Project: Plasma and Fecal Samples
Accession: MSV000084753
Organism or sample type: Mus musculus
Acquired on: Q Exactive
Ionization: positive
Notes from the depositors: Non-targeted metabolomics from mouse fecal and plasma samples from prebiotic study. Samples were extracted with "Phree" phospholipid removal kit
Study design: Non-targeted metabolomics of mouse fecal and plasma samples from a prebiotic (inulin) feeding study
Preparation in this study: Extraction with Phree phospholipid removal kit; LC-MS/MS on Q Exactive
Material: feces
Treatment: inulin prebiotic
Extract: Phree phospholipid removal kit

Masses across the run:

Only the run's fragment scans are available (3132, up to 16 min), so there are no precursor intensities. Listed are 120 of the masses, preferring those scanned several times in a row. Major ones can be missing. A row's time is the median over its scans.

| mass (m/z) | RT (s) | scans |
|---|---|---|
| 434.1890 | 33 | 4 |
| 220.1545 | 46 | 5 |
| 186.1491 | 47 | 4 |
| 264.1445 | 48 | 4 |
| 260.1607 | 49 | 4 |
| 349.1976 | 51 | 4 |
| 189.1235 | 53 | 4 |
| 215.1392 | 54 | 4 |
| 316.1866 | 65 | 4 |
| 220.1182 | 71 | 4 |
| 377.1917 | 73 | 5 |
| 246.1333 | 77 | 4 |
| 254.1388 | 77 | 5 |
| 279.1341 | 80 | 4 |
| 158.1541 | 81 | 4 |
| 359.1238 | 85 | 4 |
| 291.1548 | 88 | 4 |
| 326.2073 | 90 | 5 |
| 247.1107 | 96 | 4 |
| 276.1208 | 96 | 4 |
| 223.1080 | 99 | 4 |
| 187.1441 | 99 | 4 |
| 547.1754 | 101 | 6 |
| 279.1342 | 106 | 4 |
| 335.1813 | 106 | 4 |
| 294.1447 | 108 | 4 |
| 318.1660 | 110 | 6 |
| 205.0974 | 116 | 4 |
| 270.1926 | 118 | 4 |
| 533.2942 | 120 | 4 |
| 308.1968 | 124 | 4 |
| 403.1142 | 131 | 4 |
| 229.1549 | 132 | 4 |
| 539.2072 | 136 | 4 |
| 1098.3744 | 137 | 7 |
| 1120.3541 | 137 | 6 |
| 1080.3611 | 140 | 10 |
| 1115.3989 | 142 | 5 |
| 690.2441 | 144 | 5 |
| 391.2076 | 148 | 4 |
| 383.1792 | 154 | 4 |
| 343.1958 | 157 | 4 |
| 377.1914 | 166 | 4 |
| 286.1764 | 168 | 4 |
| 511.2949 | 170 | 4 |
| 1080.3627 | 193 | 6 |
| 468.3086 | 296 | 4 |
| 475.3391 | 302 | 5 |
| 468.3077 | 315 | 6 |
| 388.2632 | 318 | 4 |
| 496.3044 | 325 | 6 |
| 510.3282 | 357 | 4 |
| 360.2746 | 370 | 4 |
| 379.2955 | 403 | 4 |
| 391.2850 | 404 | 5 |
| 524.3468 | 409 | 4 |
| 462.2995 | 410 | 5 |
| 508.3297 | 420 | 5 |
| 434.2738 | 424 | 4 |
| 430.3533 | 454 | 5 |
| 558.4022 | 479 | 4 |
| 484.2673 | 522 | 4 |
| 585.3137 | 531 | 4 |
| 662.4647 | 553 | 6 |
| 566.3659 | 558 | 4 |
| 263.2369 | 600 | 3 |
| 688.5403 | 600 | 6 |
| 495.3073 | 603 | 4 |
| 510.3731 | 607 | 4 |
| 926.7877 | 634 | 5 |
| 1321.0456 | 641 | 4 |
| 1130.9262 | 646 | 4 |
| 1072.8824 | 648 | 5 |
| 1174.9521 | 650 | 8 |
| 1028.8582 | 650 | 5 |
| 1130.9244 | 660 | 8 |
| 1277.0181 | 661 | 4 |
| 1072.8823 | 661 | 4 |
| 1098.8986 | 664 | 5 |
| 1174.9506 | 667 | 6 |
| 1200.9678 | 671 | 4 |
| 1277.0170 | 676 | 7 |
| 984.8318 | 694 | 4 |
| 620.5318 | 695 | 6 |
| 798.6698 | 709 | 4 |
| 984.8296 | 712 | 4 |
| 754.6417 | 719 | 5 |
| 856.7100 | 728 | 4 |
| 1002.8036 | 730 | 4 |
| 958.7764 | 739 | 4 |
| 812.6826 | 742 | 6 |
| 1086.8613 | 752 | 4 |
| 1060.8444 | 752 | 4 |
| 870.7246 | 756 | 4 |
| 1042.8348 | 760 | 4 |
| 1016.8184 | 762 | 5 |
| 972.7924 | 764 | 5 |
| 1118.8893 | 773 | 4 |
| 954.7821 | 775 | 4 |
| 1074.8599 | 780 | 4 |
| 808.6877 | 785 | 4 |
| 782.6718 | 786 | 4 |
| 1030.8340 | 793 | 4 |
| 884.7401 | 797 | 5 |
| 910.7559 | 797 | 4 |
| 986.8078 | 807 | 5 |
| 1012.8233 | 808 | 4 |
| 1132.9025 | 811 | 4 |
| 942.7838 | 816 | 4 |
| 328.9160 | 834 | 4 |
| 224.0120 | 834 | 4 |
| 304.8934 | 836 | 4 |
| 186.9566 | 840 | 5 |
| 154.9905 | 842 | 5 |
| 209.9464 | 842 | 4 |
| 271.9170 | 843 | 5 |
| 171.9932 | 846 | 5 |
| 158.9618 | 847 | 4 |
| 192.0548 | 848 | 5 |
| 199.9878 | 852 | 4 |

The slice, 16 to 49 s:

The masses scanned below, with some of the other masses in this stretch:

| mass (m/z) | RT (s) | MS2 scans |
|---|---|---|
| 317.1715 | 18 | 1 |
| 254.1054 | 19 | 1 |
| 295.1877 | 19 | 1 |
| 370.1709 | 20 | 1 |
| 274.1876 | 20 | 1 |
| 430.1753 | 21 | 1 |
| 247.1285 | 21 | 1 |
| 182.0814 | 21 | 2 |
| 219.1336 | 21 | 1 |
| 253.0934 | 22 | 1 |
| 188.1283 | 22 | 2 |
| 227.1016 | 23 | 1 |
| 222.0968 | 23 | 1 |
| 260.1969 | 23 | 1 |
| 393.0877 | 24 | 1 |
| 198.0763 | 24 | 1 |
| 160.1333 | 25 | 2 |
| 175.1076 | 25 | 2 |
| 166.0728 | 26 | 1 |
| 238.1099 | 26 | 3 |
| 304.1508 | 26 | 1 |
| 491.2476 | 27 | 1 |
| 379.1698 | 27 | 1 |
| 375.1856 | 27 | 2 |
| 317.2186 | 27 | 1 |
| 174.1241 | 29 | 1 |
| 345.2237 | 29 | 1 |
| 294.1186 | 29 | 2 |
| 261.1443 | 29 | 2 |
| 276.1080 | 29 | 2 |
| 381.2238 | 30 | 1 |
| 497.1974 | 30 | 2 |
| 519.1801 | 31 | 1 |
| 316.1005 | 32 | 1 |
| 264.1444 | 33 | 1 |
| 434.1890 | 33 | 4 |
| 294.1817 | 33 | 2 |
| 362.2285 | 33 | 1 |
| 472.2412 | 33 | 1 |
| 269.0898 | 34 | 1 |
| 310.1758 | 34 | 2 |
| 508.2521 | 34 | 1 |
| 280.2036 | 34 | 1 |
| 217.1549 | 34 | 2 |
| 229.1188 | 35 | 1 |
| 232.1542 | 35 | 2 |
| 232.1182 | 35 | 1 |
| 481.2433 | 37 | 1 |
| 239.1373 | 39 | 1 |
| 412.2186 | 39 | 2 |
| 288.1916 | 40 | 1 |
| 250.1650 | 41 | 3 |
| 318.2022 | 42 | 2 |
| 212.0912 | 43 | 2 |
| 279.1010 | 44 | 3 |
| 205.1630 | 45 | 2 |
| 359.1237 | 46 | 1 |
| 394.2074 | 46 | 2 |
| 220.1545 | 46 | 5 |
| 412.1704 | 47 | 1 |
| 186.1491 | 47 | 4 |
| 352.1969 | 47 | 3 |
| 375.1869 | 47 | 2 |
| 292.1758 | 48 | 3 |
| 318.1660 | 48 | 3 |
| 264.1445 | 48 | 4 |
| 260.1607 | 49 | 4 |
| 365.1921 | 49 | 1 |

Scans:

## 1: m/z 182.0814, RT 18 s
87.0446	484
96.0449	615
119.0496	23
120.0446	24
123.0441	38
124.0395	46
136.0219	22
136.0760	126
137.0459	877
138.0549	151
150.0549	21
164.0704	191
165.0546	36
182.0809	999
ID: Composition C9H12NO3+; not identified further.
Annotated peaks:
- 87.0446 C4H7O2+ loss of C5H5NO
- 96.0449 C5H6NO+ loss of C4H6O2
- 123.0441 C7H7O2+ loss of C2H5NO
- 124.0395 C6H6NO2+ loss of C3H6O
- 136.0760 C8H10NO+ loss of CH2O2
- 138.0549 C7H8NO2+ loss of C2H4O
- 164.0704 C9H10NO2+ loss of H2O
- 165.0546 C9H9O3+ loss of NH3
- 182.0809 C9H12NO3+ (precursor)

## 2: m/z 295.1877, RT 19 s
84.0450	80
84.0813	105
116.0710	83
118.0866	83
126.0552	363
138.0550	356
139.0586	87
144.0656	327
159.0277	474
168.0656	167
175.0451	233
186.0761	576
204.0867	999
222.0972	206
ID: C12H27N2O6+; most likely C12H23NO6 as [M+NH4]+. No structure assigned.

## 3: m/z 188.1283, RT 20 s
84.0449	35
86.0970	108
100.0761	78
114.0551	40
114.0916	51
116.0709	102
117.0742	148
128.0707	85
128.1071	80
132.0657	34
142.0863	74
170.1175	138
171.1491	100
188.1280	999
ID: Composition C9H18NO3+; not identified further.
Annotated peaks:
- 84.0449 C4H6NO+ loss of C5H12O2
- 86.0970 C5H12N+ loss of C4H6O3
- 100.0761 C5H10NO+ loss of C4H8O2
- 114.0551 C5H8NO2+ loss of C4H10O
- 114.0916 C6H12NO+ loss of C3H6O2
- 116.0709 C5H10NO2+ loss of C4H8O
- 128.0707 C6H10NO2+ loss of C3H8O
- 128.1071 C7H14NO+ loss of C2H4O2
- 132.0657 C5H10NO3+ loss of C4H8
- 142.0863 C7H12NO2+ loss of C2H6O
- 170.1175 C9H16NO2+ loss of H2O
- 188.1280 C9H18NO3+ (precursor)

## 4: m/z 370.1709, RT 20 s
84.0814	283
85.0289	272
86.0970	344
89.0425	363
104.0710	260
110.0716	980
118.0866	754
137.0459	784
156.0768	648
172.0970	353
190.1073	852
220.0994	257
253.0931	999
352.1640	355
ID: Precursor loses C6H12O6 to 190.1073. Small ions: 172.0970 C8H14NO3+, 156.0768 C6H10N3O2+, 137.0459 C5H5N4O+, 118.0866 C5H12NO2+, 110.0716 C5H8N3+, 104.0710 C4H10NO2+, 86.0970 C5H12N+, 85.0289 C4H5O2+, 84.0814 C5H10N+.

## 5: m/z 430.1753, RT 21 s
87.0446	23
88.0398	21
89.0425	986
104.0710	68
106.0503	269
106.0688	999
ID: Precursor loses C12H20O10 to 106.0688. Small ions: 106.0503 C3H8NO3+, 104.0710 C4H10NO2+. Formula candidates: C16H32NO10S+, score 0.22.

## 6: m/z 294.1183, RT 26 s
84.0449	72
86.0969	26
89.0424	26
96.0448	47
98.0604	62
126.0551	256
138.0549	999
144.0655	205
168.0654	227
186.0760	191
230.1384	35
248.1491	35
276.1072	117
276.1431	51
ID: [M+H]+ of N-Acetylmuramic Acid (C11H19NO8); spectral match. CC(=O)NC1C(O)OC(CO)C(O)C1OC(C)C(=O)O A positional isomer or stereoisomer could give the same spectrum. (Organic oxygen compounds / Organooxygen compounds).
Annotated peaks:
- 84.0449 C4H6NO+
- 96.0448 C5H6NO+ loss of C6H14O7
- 98.0604 C5H8NO+ loss of C6H12O7
- 126.0551 C6H8NO2+ loss of C5H12O6
- 138.0549 C7H8NO2+
- 144.0655 C6H10NO3+ loss of C5H10O5
- 168.0654 C8H10NO3+
- 186.0760 C8H12NO4+ loss of C3H8O4
- 276.1072 C11H18NO7+ loss of H2O

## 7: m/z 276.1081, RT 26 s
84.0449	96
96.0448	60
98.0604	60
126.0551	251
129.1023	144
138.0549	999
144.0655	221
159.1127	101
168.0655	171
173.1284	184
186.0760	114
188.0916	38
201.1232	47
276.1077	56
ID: Appears at about the same time as scan 6, and together they fit one molecule, C11H19NO8, as [M+H]+ there and [M+H-H2O]+ here. Likely N-Acetylmuramic Acid, CC(=O)NC1C(O)OC(CO)C(O)C1OC(C)C(=O)O (C11H19NO8, [M+H-H2O]+). Class: Organooxygen compounds.
Ranked candidates:
- 75% N-Acetylmuramic Acid, CC(=O)NC1C(O)OC(CO)C(O)C1OC(C)C(=O)O as [M+H-H2O]+
- 13% CC(O)=NC1C2OCC(O2)C(O)C1OC(C)C(=O)O as [M+H]+
- 12% none of these
Annotated peaks:
- 84.0449 C4H6NO+ loss of C7H12O6
- 96.0448 C5H6NO+ loss of C6H12O6
- 98.0604 C5H8NO+ loss of C6H10O6
- 126.0551 C6H8NO2+ loss of C5H10O5
- 138.0549 C7H8NO2+ loss of C4H10O5
- 144.0655 C6H10NO3+ loss of C5H8O4
- 168.0655 C8H10NO3+ loss of C3H8O4
- 186.0760 C8H12NO4+ loss of C3H6O3
- 276.1077 C11H18NO7+ (precursor)

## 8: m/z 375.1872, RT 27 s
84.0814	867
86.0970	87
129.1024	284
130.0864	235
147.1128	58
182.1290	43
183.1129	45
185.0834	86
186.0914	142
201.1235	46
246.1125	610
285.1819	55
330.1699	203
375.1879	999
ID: Small ions: 147.1128 C6H15N2O2+, 130.0864 C6H12NO2+, 129.1024 C6H13N2O+, 86.0970 C5H12N+, 84.0814 C5H10N+. Formula candidates: C15H27N4O7+, score 0.36.

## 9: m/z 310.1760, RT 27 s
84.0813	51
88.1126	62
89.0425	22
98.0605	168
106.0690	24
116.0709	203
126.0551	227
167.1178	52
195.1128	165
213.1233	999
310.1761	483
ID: Likely Pro-Pro-Pro, O=C(O)C1CCCN1C(=O)C1CCCN1C(=O)C1CCCN1 or a close isomer (C15H23N3O4, [M+H]+). Class: Polypeptides.
Annotated peaks:
- 84.0813 C5H10N+
- 88.1126 C5H14N+
- 98.0605 C5H8NO+
- 116.0709 C5H10NO2+ loss of C10H14N2O2
- 126.0551 C6H8NO2+ loss of C9H16N2O2
- 167.1178 C9H15N2O+ loss of C6H9NO3
- 195.1128 C10H15N2O2+ loss of C5H9NO2
- 213.1233 C10H17N2O3+ loss of C5H7NO
- 310.1761 C15H24N3O4+ (precursor)

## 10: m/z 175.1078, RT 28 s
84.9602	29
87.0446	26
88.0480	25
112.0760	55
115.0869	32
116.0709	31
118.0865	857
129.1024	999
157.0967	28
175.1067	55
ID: [M+H]+ of C7H14N2O3; a weak lead is Gly-Val, CC(C)C(NC(=O)CN)C(=O)O or something close to it. Class: Carboxylic acids and derivatives.
Annotated peaks:
- 112.0760 C6H10NO+ loss of CH5NO2
- 118.0865 C5H12NO2+ loss of C2H3NO
- 129.1024 C6H13N2O+ loss of CH2O2
- 175.1067 C7H15N2O3+ (precursor)

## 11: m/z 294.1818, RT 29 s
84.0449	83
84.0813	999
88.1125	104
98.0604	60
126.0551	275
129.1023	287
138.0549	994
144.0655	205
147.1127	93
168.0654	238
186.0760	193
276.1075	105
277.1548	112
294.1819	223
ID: Likely Lysylphenylalanine, NCCCCC(N)C(=O)NC(Cc1ccccc1)C(=O)O or a close isomer (C15H23N3O3, [M+H]+). Class: Carboxylic acids and derivatives.
Annotated peaks:
- 84.0449 C4H6NO+
- 84.0813 C5H10N+
- 88.1125 C5H14N+
- 98.0604 C5H8NO+ loss of C10H16N2O2
- 126.0551 C6H8NO2+ loss of C9H16N2O
- 129.1023 C6H13N2O+ loss of C9H11NO2
- 138.0549 C7H8NO2+ loss of C8H16N2O
- 144.0655 C6H10NO3+ loss of C9H14N2
- 147.1127 C6H15N2O2+ loss of C9H9NO
- 168.0654 C8H10NO3+ loss of C7H14N2
- 277.1548 C15H21N2O3+ loss of NH3
- 294.1819 C15H24N3O3+ (precursor)

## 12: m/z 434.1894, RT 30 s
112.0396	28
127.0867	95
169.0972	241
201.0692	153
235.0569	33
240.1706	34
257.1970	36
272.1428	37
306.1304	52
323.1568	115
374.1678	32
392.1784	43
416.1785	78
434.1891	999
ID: C17H32N5O4S2+; most likely C17H31N5O4S2 as [M+H]+. No structure assigned. Class: Carboxylic acids and derivatives.
Annotated peaks:
- 112.0396 C5H6NO2+
- 127.0867 C6H11N2O+
- 169.0972 C8H13N2O2+
- 201.0692 C8H13N2O2S+
- 235.0569 C8H15N2O2S2+ loss of C9H17N3O2
- 240.1706 C12H22N3O2+ loss of C5H10N2O2S2
- 257.1970 C12H25N4O2+ loss of C5H7NO2S2
- 272.1428 C12H22N3O2S+ loss of C5H10N2O2S
- 306.1304 C12H24N3O2S2+ loss of C5H8N2O2
- 323.1568 C12H27N4O2S2+ loss of C5H5NO2
- 374.1678 C15H28N5O2S2+ loss of C2H4O2
- 392.1784 C15H30N5O3S2+ loss of C2H2O
- 416.1785 C17H30N5O3S2+ loss of H2O
- 434.1891 C17H32N5O4S2+ (precursor)

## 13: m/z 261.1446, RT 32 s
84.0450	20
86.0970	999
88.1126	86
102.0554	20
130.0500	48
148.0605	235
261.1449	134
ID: Likely Leu-Glu, CC(C)CC(N)C(=O)NC(CCC(=O)O)C(=O)O or a close isomer (C11H20N2O5, [M+H]+). Class: Carboxylic acids and derivatives.
Annotated peaks:
- 86.0970 C5H12N+ loss of C6H9NO5
- 88.1126 C5H14N+ loss of C6H7NO5
- 130.0500 C5H8NO3+ loss of C6H13NO2
- 148.0605 C5H10NO4+ loss of C6H11NO
- 261.1449 C11H21N2O5+ (precursor)

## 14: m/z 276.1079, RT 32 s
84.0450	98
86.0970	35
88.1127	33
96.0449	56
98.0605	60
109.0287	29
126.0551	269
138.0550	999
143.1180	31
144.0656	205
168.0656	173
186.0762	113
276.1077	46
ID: Elutes with scan 6, and together they fit one molecule, C11H19NO8, as [M+H]+ there and [M+H-H2O]+ here. That would make the ion C11H18NO7+.
Annotated peaks:
- 84.0450 C4H6NO+ loss of C7H12O6
- 96.0449 C5H6NO+ loss of C6H12O6
- 98.0605 C5H8NO+ loss of C6H10O6
- 126.0551 C6H8NO2+ loss of C5H10O5
- 138.0550 C7H8NO2+ loss of C4H10O5
- 144.0656 C6H10NO3+ loss of C5H8O4
- 168.0656 C8H10NO3+ loss of C3H8O4
- 186.0762 C8H12NO4+ loss of C3H6O3
- 276.1077 C11H18NO7+ (precursor)

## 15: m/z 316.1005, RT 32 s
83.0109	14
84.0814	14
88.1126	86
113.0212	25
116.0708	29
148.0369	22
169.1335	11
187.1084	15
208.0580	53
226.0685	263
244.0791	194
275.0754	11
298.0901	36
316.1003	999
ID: Comes out with scan 6, and the two masses fit one molecule, C11H19NO8, as [M+H]+ there and [M+Na]+ here. Level 3: C11H19NO8 | [M+Na]+ | N-Acetylmuramic Acid or isomer | CC(=O)NC1C(O)OC(CO)C(O)C1OC(C)C(=O)O. Belongs to Organooxygen compounds.
Annotated peaks:
- 83.0109 C2H4NaO2+
- 113.0212 C3H6NaO3+
- 148.0369 C6H7NNaO2+ loss of C5H12O6
- 208.0580 C8H11NNaO4+ loss of C3H8O4
- 226.0685 C8H13NNaO5+ loss of C3H6O3
- 244.0791 C8H15NNaO6+ loss of C3H4O2
- 298.0901 C11H17NNaO7+ loss of H2O
- 316.1003 C11H19NNaO8+ (precursor)

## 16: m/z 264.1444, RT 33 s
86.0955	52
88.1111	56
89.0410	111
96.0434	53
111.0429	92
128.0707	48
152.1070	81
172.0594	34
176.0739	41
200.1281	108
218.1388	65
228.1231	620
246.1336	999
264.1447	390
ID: [M+H]+ of C11H21NO6; a weak lead is 3,4,5,6-tetrahydroxy-N-(3-methylbutyl)oxane-2-carboxamide, CC(C)CCNC(=O)C1OC(O)C(O)C(O)C1O or something close to it. Class: Organooxygen compounds.
Annotated peaks:
- 128.0707 C6H10NO2+ loss of C5H12O4
- 152.1070 C9H14NO+
- 200.1281 C10H18NO3+ loss of CH2O2 + H2O
- 218.1388 C10H20NO4+ loss of CH2O2
- 228.1231 C11H18NO4+ loss of 2 H2O
- 246.1336 C11H20NO5+ loss of H2O
- 264.1447 C11H22NO6+ (precursor)

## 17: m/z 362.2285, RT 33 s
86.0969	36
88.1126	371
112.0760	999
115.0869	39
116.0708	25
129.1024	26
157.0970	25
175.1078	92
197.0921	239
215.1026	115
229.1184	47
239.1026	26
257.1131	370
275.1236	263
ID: Small ions: 112.0760 C6H10NO+, 88.1126 C5H14N+. Formula candidates: C16H32N3O6+, score 0.17.

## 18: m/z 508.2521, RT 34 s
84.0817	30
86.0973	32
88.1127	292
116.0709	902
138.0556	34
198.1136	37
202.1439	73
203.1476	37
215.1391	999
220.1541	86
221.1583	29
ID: Small ions: 116.0709 C5H10NO2+, 88.1127 C5H14N+.

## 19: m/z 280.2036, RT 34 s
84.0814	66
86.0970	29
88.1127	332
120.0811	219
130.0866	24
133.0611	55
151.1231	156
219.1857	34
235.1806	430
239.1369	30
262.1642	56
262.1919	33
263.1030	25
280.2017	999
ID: Small ions: 151.1231 C9H15N2+, 130.0866 C6H12NO2+, 120.0811 C8H10N+, 88.1127 C5H14N+, 86.0970 C5H12N+, 84.0814 C5H10N+.

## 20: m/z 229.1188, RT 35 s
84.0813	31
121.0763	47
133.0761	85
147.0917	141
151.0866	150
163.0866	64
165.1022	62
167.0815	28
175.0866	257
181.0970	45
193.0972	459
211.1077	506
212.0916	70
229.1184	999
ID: C10H17N2O4+; most likely C10H16N2O4 as [M+H]+. No structure assigned. Class: Diazines.
Annotated peaks:
- 84.0813 C5H10N+ loss of C5H7NO4
- 121.0763 C7H9N2+ loss of C3H8O4
- 133.0761 C8H9N2+
- 147.0917 C9H11N2+
- 151.0866 C8H11N2O+ loss of C2H6O3
- 163.0866 C9H11N2O+
- 165.1022 C9H13N2O+ loss of CH2O2 + H2O
- 167.0815 C8H11N2O2+ loss of C2H6O2
- 175.0866 C10H11N2O+ loss of 3 H2O
- 181.0970 C9H13N2O2+ loss of CH4O2
- 193.0972 C10H13N2O2+ loss of 2 H2O
- 211.1077 C10H15N2O3+ loss of H2O
- 212.0916 C10H14NO4+ loss of NH3
- 229.1184 C10H17N2O4+ (precursor)

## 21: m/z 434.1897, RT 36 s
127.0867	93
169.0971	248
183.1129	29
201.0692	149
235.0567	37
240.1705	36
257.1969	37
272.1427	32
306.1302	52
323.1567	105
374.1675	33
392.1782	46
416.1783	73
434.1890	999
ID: C17H32N5O4S2+; most likely C17H31N5O4S2 as [M+H]+. No structure assigned. Class: Carboxylic acids and derivatives.
Annotated peaks:
- 127.0867 C6H11N2O+
- 169.0971 C8H13N2O2+
- 183.1129 C9H15N2O2+
- 201.0692 C8H13N2O2S+
- 235.0567 C8H15N2O2S2+ loss of C9H17N3O2
- 240.1705 C12H22N3O2+ loss of C5H10N2O2S2
- 257.1969 C12H25N4O2+ loss of C5H7NO2S2
- 272.1427 C12H22N3O2S+ loss of C5H10N2O2S
- 306.1302 C12H24N3O2S2+ loss of C5H8N2O2
- 323.1567 C12H27N4O2S2+ loss of C5H5NO2
- 374.1675 C15H28N5O2S2+ loss of C2H4O2
- 392.1782 C15H30N5O3S2+ loss of C2H2O
- 416.1783 C17H30N5O3S2+ loss of H2O
- 434.1890 C17H32N5O4S2+ (precursor)

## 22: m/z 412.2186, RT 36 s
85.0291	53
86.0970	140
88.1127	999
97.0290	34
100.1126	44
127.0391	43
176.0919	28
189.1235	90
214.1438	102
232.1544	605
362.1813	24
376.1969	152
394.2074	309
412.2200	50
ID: Tentative composition C17H34NO10+. Class: Organooxygen compounds.
Annotated peaks:
- 85.0291 C4H5O2+
- 86.0970 C5H12N+
- 88.1127 C5H14N+
- 100.1126 C6H14N+
- 127.0391 C6H7O3+
- 214.1438 C11H20NO3+ loss of C6H14O7
- 232.1544 C11H22NO4+ loss of C6H12O6
- 376.1969 C17H30NO8+ loss of 2 H2O
- 394.2074 C17H32NO9+ loss of H2O
- 412.2200 C17H34NO10+ (precursor)

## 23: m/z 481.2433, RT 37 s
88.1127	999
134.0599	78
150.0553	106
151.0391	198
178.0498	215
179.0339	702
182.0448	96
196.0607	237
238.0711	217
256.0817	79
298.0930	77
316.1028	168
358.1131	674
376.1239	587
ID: Small ions: 88.1127 C5H14N+.

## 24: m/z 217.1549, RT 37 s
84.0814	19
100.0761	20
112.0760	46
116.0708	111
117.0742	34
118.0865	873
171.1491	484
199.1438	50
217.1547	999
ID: C10H21N2O3+; most likely C10H20N2O3 as [M+H]+. No structure assigned. Class: Carboxylic acids and derivatives.
Annotated peaks:
- 112.0760 C6H10NO+ loss of C4H11NO2
- 116.0708 C5H10NO2+ loss of C5H11NO
- 118.0865 C5H12NO2+ loss of C5H9NO
- 171.1491 C9H19N2O+ loss of CH2O2
- 199.1438 C10H19N2O2+ loss of H2O
- 217.1547 C10H21N2O3+ (precursor)

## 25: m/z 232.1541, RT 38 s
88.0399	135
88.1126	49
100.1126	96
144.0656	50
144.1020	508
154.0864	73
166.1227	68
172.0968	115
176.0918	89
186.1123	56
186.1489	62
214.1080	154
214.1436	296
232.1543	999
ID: Composition C11H22NO4+; not identified further.
Annotated peaks:
- 88.0399 C3H6NO2+ loss of C8H16O2
- 88.1126 C5H14N+ loss of C6H8O4
- 100.1126 C6H14N+ loss of C5H8O4
- 144.0656 C6H10NO3+ loss of C5H12O
- 144.1020 C7H14NO2+ loss of C4H8O2
- 154.0864 C8H12NO2+
- 166.1227 C10H16NO+
- 172.0968 C8H14NO3+ loss of C3H8O
- 176.0918 C7H14NO4+ loss of C4H8
- 186.1123 C9H16NO3+ loss of C2H6O
- 186.1489 C10H20NO2+ loss of CH2O2
- 214.1436 C11H20NO3+ loss of H2O
- 232.1543 C11H22NO4+ (precursor)

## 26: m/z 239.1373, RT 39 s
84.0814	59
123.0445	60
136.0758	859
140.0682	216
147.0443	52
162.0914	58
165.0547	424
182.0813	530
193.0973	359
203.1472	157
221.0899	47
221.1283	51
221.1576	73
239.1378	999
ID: Elutes with scan 24, and the two masses fit one molecule, C10H20N2O3, as [M+H]+ there and [M+Na]+ here. So this ion is probably C10H20N2NaO3+.

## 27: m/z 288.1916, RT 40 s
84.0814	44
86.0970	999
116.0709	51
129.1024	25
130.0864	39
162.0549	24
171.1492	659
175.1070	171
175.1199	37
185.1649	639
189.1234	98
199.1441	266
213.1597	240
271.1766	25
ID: C13H26N3O4+; most likely C13H25N3O4 as [M+H]+. No structure assigned. Class: Polypeptides.
Annotated peaks:
- 84.0814 C5H10N+
- 86.0970 C5H12N+
- 116.0709 C5H10NO2+ loss of C8H16N2O2
- 171.1492 C9H19N2O+ loss of C4H7NO3
- 175.1070 C7H15N2O3+ loss of C6H11NO
- 185.1649 C10H21N2O+ loss of C3H5NO3
- 189.1234 C8H17N2O3+ loss of C5H9NO
- 199.1441 C10H19N2O2+ loss of C3H7NO2
- 213.1597 C11H21N2O2+ loss of C2H5NO2

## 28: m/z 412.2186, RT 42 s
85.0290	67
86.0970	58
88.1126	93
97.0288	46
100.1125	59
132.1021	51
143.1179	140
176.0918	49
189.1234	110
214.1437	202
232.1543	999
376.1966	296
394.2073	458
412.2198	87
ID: Tentative composition C17H34NO10+.
Annotated peaks:
- 85.0290 C4H5O2+
- 86.0970 C5H12N+
- 88.1126 C5H14N+
- 97.0288 C5H5O2+
- 100.1125 C6H14N+
- 132.1021 C6H14NO2+
- 176.0918 C7H14NO4+
- 214.1437 C11H20NO3+ loss of C6H14O7
- 232.1543 C11H22NO4+ loss of C6H12O6
- 376.1966 C17H30NO8+ loss of 2 H2O
- 394.2073 C17H32NO9+ loss of H2O
- 412.2198 C17H34NO10+ (precursor)

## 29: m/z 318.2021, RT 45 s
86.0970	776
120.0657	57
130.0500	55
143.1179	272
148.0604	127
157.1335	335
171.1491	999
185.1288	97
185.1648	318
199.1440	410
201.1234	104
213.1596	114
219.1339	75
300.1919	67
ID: C14H28N3O5+; most likely C14H27N3O5 as [M+H]+. No structure assigned.
Annotated peaks:
- 86.0970 C5H12N+
- 120.0657 C4H10NO3+ loss of C10H18N2O2
- 130.0500 C5H8NO3+ loss of C9H20N2O2
- 143.1179 C7H15N2O+ loss of C7H13NO4
- 148.0604 C5H10NO4+ loss of C9H18N2O
- 157.1335 C8H17N2O+ loss of C6H11NO4
- 171.1491 C9H19N2O+ loss of C5H9NO4
- 185.1288 C9H17N2O2+ loss of C5H11NO3
- 185.1648 C10H21N2O+ loss of C4H7NO4
- 199.1440 C10H19N2O2+ loss of C4H9NO3
- 201.1234 C9H17N2O3+ loss of C5H11NO2
- 213.1596 C11H21N2O2+ loss of C3H7NO3
- 219.1339 C9H19N2O4+ loss of C5H9NO
- 300.1919 C14H26N3O4+ loss of H2O

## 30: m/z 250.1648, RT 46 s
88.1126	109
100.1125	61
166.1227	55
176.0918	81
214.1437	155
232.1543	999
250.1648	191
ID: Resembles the [M+H]+ spectrum of *NC(C=O)C(O)C(O)C(O)CO with * = one 10:1 alkyl chain (m/z 318.2275); the precursor differs by -C5H8. (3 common, 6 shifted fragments) Ion C11H24NO5+, neutral C11H23NO5. The link is tentative.
Annotated peaks:
- 88.1126 C5H14N+ loss of C6H10O5
- 100.1125 C6H14N+ loss of C5H10O5
- 166.1227 C10H16NO+
- 176.0918 C7H14NO4+ loss of C4H10O
- 214.1437 C11H20NO3+ loss of 2 H2O
- 232.1543 C11H22NO4+ loss of H2O
- 250.1648 C11H24NO5+ (precursor)

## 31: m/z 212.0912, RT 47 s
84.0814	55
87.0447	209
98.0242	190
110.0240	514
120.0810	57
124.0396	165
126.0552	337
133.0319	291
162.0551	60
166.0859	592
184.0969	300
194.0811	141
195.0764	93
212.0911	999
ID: C10H14NO4+; most likely C10H13NO4 as [M+H]+. No structure assigned. This scan alone may not settle the call.
Ranked candidates for C10H13NO4 [M+H]+:
- 7% 6-Maleimidocaproic acid, O=C(O)CCCCCN1C(=O)C=CC1=O
- 4% 2-(2,5-dioxopyrrol-1-yl)-4-methylpentanoic acid, CC(C)CC(C(=O)O)N1C(=O)C=CC1=O
- 89% none of these
Annotated peaks:
- 84.0814 C5H10N+ loss of C5H4O4
- 87.0447 C4H7O2+ loss of C6H7NO2
- 98.0242 C4H4NO2+ loss of C6H10O2
- 110.0240 C5H4NO2+ loss of C5H10O2
- 120.0810 C8H10N+ loss of C2H4O4
- 124.0396 C6H6NO2+ loss of C4H8O2
- 126.0552 C6H8NO2+ loss of C4H6O2
- 162.0551 C9H8NO2+
- 166.0859 C9H12NO2+ loss of CH2O2
- 184.0969 C9H14NO3+ loss of CO
- 194.0811 C10H12NO3+ loss of H2O
- 212.0911 C10H14NO4+ (precursor)

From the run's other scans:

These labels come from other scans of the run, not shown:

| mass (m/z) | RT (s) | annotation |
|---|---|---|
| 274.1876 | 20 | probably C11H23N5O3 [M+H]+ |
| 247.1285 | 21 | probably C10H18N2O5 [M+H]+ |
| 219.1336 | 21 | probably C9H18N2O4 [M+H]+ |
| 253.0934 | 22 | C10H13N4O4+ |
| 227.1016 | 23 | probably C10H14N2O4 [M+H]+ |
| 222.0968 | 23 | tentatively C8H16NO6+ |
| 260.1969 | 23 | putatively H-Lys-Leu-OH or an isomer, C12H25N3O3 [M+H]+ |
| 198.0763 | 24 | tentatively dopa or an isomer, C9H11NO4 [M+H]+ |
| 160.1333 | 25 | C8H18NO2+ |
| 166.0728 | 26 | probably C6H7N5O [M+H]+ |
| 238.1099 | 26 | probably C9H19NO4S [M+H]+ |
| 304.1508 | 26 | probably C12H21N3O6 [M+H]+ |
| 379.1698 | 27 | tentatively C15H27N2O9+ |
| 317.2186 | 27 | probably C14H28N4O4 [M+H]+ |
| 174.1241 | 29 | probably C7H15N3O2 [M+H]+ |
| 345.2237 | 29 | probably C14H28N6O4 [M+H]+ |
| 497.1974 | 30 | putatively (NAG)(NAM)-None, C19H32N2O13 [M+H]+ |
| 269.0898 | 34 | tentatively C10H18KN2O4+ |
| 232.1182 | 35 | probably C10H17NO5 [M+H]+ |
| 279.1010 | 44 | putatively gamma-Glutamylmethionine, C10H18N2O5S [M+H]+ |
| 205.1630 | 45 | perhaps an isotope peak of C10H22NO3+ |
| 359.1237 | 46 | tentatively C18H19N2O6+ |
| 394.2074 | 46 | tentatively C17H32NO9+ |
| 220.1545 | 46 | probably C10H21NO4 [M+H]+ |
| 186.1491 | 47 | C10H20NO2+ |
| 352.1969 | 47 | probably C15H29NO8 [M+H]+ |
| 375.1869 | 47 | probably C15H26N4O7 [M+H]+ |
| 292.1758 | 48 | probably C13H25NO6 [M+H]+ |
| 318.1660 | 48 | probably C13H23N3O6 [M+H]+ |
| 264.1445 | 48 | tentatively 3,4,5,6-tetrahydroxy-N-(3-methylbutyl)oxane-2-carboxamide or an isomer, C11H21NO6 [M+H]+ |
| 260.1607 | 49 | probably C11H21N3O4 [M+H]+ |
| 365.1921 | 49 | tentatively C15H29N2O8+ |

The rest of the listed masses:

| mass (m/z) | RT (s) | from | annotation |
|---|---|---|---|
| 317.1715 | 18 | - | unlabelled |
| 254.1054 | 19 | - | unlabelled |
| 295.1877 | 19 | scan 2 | probably C12H23NO6 [M+NH4]+ |
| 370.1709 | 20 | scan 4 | unlabelled |
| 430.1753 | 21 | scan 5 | unlabelled |
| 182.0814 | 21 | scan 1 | C9H12NO3+ |
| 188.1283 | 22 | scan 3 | C9H18NO3+ |
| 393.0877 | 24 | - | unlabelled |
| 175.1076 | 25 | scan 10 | tentatively Gly-Val or an isomer, C7H14N2O3 [M+H]+ |
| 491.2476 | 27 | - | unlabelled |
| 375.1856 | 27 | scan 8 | unlabelled |
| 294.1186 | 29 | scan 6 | putatively N-Acetylmuramic Acid, C11H19NO8 [M+H]+ |
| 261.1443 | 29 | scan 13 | likely Leu-Glu or an isomer, C11H20N2O5 [M+H]+ |
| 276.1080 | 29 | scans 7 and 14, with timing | probably [M+H-H2O]+ of the molecule that gives 294.1186 (putatively N-Acetylmuramic Acid) |
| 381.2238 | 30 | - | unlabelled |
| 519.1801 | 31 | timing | probably [M+Na]+ of the molecule that gives 497.1974 (putatively (NAG)(NAM)-None) |
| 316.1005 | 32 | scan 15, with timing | probably [M+Na]+ of the molecule that gives 294.1186 (putatively N-Acetylmuramic Acid) |
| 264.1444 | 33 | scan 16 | tentatively 3,4,5,6-tetrahydroxy-N-(3-methylbutyl)oxane-2-carboxamide or an isomer, C11H21NO6 [M+H]+ |
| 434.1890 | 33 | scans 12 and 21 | probably C17H31N5O4S2 [M+H]+ |
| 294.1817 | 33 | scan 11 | likely Lysylphenylalanine or an isomer, C15H23N3O3 [M+H]+ |
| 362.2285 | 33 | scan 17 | unlabelled |
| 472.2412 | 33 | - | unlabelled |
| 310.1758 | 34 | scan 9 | likely Pro-Pro-Pro or an isomer, C15H23N3O4 [M+H]+ |
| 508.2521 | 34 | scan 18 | unlabelled |
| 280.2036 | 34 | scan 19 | unlabelled |
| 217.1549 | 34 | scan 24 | probably C10H20N2O3 [M+H]+ |
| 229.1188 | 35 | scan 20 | probably C10H16N2O4 [M+H]+ |
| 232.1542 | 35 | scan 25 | C11H22NO4+ |
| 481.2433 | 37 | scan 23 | unlabelled |
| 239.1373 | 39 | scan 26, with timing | probably [M+Na]+ of the molecule that gives 217.1549 (C10H20N2O3) |
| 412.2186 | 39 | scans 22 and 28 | tentatively C17H34NO10+ |
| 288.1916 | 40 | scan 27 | probably C13H25N3O4 [M+H]+ |
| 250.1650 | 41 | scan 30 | probably C11H23NO5 [M+H]+ |
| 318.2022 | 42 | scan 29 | probably C14H27N3O5 [M+H]+ |
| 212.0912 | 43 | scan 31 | probably C10H13NO4 [M+H]+ |
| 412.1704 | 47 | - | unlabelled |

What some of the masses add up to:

- At 29 s, 3 masses probably come from one molecule, putatively N-Acetylmuramic Acid (C11H19NO8): 294.1186 [M+H]+, 316.1005 [M+Na]+ and 276.1080 [M+H-H2O]+.
- At 30 s, 2 masses probably come from one molecule, putatively (NAG)(NAM)-None (C19H32N2O13): 497.1974 [M+H]+ and 519.1801 [M+Na]+.
- At 34 s, 2 masses probably come from one molecule, C10H20N2O3: 217.1549 [M+H]+ and 239.1373 [M+Na]+.